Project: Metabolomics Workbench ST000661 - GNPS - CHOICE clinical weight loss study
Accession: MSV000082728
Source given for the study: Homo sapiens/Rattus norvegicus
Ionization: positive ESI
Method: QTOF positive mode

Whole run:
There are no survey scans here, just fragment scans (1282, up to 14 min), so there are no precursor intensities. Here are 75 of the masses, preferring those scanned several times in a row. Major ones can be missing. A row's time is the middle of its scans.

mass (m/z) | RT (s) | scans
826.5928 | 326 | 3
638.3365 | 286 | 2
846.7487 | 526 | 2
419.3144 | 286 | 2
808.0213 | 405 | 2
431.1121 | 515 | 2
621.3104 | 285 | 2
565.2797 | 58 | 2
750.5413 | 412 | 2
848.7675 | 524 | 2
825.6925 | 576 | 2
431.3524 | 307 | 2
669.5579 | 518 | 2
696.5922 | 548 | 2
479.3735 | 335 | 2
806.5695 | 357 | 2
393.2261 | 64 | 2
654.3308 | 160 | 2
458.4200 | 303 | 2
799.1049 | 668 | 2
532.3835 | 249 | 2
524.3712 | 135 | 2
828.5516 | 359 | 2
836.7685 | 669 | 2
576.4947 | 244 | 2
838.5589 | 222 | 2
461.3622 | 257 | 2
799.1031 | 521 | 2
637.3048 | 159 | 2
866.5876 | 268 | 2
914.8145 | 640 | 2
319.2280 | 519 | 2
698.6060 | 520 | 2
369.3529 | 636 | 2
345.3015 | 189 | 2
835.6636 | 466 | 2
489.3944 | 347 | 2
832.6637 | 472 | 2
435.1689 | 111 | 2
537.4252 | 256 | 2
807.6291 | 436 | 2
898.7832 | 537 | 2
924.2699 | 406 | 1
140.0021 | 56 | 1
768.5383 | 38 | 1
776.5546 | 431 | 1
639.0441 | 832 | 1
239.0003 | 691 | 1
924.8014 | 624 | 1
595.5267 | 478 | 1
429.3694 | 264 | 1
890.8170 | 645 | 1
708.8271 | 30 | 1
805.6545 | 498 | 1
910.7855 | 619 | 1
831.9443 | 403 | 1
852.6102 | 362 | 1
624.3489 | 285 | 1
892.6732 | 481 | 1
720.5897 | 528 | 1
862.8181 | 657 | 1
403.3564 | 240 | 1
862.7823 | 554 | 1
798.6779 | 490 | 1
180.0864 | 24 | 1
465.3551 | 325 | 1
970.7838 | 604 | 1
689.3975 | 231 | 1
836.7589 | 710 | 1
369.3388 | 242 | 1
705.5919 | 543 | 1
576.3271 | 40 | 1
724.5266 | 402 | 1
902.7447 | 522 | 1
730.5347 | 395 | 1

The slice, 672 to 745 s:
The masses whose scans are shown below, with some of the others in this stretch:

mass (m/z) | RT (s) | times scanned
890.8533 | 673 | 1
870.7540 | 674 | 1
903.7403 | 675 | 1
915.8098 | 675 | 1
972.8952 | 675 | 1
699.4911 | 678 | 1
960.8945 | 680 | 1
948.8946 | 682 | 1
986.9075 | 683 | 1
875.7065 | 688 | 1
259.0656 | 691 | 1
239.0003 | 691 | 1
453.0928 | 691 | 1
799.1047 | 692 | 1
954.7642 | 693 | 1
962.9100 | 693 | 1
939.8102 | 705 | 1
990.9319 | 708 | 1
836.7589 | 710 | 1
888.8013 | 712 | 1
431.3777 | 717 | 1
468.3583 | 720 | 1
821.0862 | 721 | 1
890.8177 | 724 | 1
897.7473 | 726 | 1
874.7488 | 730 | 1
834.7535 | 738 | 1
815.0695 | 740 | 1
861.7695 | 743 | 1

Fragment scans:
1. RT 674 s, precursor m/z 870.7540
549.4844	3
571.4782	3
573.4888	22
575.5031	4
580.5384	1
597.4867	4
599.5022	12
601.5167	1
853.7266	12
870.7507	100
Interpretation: [M+NH4]+ of TG 52:5, C55H96O6 (rule-based lipid annotation).
Peak formulas, by exact mass: 573.4888 C37H65O4+; 575.5031 C37H67O4+; 597.4867 C39H65O4+; 599.5022 C39H67O4+; 601.5167 C39H69O4+; 853.7266 C55H97O6+; 870.7507 C55H100NO6+ (precursor)

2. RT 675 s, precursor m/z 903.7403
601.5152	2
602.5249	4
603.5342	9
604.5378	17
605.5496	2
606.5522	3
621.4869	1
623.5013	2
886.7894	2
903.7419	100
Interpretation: Ion formula probably C57H100NaO6+.
Peak formulas, by exact mass: 601.5152 C37H70NaO4+; 903.7419 C57H100NaO6+ (precursor)

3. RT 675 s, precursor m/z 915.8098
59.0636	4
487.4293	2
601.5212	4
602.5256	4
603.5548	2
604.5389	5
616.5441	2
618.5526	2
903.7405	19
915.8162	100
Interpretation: The ion is C57H107N2O6+. This ion alone may not settle the call.

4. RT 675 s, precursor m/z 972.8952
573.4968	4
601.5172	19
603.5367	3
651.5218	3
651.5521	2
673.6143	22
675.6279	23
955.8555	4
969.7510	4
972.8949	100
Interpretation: Level 3: TG 59:3 | C62H114O6 | [M+NH4]+. Only the total of carbons and double bonds is known.
Peak formulas, by exact mass: 601.5172 C39H69O4+; 603.5367 C39H71O4+; 673.6143 C44H81O4+; 675.6279 C44H83O4+; 972.8949 C62H118NO6+ (precursor)

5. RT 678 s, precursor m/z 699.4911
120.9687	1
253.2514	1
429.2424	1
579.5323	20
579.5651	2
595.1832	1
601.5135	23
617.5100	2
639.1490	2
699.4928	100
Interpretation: Likely formula C37H73O8P ([M+Na]+, ion C37H73NaO8P+). Class: Glycerophospholipids.
Peak formulas, by exact mass: 120.9687 C2H2O4P+; 253.2514 C17H33O+; 579.5323 C35H72NaO4+; 601.5135 C37H70NaO4+; 617.5100 C37H70NaO5+; 699.4928 C37H73NaO8P+ (precursor)

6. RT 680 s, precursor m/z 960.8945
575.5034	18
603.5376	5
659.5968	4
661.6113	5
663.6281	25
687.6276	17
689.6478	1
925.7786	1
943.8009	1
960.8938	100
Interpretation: [M+NH4]+ of TG 58:2, C61H114O6 (rule-based lipid annotation). Only the total of carbons and double bonds is known.
Peak formulas, by exact mass: 575.5034 C37H67O4+; 603.5376 C39H71O4+; 659.5968 C43H79O4+; 661.6113 C43H81O4+; 663.6281 C43H83O4+; 687.6276 C45H83O4+; 689.6478 C45H85O4+; 960.8938 C61H118NO6+ (precursor)

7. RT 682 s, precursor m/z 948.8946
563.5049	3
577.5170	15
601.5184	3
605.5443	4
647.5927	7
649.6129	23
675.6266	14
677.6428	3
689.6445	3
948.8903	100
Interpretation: Level 3: TG 57:1 | C60H114O6 | [M+NH4]+.
Peak formulas, by exact mass: 563.5049 C36H67O4+; 577.5170 C37H69O4+; 649.6129 C42H81O4+; 675.6266 C44H83O4+; 677.6428 C44H85O4+; 689.6445 C45H85O4+; 948.8903 C60H118NO6+ (precursor)

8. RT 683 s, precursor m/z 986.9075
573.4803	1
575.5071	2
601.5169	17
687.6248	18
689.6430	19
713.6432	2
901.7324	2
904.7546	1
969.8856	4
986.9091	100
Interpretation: [M+NH4]+ of TG 60:3, C63H116O6 (rule-based lipid annotation).
Peak formulas, by exact mass: 575.5071 C37H67O4+; 601.5169 C39H69O4+; 689.6430 C45H85O4+; 713.6432 C47H85O4+; 969.8856 C63H117O6+; 986.9091 C63H120NO6+ (precursor)

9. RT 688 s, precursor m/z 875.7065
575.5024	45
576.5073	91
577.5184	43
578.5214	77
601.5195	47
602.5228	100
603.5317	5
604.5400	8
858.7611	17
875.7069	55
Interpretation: Ion formula probably C55H96NaO6+.

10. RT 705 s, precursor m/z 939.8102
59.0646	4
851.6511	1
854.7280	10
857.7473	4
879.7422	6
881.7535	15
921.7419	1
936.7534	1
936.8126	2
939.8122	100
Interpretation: Ion formula probably C59H107N2O6+. This ion alone may not settle the call.
Peak formulas, by exact mass: 854.7280 C54H96NO6+; 857.7473 C57H97N2O3+; 879.7422 C57H99O6+; 881.7535 C56H99NO6+•; 939.8122 C59H107N2O6+ (precursor)

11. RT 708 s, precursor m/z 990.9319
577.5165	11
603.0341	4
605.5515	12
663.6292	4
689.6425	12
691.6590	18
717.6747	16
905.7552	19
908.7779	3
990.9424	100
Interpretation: The ion is C63H124NO6+. Class: Glycerolipids.
Peak formulas, by exact mass: 577.5165 C37H69O4+; 605.5515 C39H73O4+; 663.6292 C43H83O4+; 689.6425 C45H85O4+; 691.6590 C45H87O4+; 717.6747 C47H89O4+; 990.9424 C63H124NO6+ (precursor)

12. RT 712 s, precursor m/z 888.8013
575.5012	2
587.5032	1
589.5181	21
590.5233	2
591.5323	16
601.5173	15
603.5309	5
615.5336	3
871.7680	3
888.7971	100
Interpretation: Level 3: TG 53:3 | C56H102O6 | [M+NH4]+. Sum composition; the individual chains are not resolved.
Peak formulas, by exact mass: 575.5012 C37H67O4+; 587.5032 C38H67O4+; 589.5181 C38H69O4+; 591.5323 C38H71O4+; 601.5173 C39H69O4+; 615.5336 C40H71O4+; 888.7971 C56H106NO6+ (precursor)

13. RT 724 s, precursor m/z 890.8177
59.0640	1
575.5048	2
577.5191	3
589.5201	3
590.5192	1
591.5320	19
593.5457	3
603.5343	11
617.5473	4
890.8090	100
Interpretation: triacylglycerol; TG 53:2; C56H104O6; [M+NH4]+.
Peak formulas, by exact mass: 575.5048 C37H67O4+; 577.5191 C37H69O4+; 589.5201 C38H69O4+; 590.5192 C37H68NO4+; 591.5320 C38H71O4+; 603.5343 C39H71O4+; 617.5473 C40H73O4+; 890.8090 C56H108NO6+ (precursor)

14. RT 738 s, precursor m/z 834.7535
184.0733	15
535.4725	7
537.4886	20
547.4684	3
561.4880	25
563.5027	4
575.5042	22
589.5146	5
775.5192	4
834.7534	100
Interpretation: Lipid: TG 49:2 (C52H96O6, [M+NH4]+). Sum composition; the individual chains are not resolved.
Peak formulas, by exact mass: 535.4725 C34H63O4+; 537.4886 C34H65O4+; 561.4880 C36H65O4+; 563.5027 C36H67O4+; 575.5042 C37H67O4+; 834.7534 C52H100NO6+ (precursor)

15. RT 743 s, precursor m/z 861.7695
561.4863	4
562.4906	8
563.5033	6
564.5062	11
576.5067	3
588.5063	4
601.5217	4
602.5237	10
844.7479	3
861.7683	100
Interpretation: Ion formula probably C54H102NO6+. What was isolated is the M+1 isotope of that ion.

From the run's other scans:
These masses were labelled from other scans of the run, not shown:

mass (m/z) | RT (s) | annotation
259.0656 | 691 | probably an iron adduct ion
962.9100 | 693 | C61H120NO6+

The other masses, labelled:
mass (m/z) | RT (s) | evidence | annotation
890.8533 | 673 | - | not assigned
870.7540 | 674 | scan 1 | TG 52:5, C55H96O6 [M+NH4]+
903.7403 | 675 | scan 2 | tentatively C57H100NaO6+
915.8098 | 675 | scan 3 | probably C57H107N2O6+
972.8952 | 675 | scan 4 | TG 59:3, C62H114O6 [M+NH4]+
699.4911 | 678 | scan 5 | probably C37H73O8P [M+Na]+
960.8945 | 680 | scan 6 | TG 58:2, C61H114O6 [M+NH4]+
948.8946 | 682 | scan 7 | TG 57:1, C60H114O6 [M+NH4]+
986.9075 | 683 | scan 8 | TG 60:3, C63H116O6 [M+NH4]+
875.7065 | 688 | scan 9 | tentatively C55H96NaO6+
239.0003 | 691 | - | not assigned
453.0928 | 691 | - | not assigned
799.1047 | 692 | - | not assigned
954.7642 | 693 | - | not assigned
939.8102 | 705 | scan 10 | tentatively C59H107N2O6+
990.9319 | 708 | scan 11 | C63H124NO6+
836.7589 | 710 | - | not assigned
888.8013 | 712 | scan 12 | TG 53:3, C56H102O6 [M+NH4]+
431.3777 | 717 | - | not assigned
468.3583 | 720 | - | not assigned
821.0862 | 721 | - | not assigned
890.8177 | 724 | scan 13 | TG 53:2, C56H104O6 [M+NH4]+
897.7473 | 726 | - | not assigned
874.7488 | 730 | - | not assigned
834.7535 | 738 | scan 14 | TG 49:2, C52H96O6 [M+NH4]+
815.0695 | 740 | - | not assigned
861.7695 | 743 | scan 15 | perhaps an isotope peak of C54H102NO6+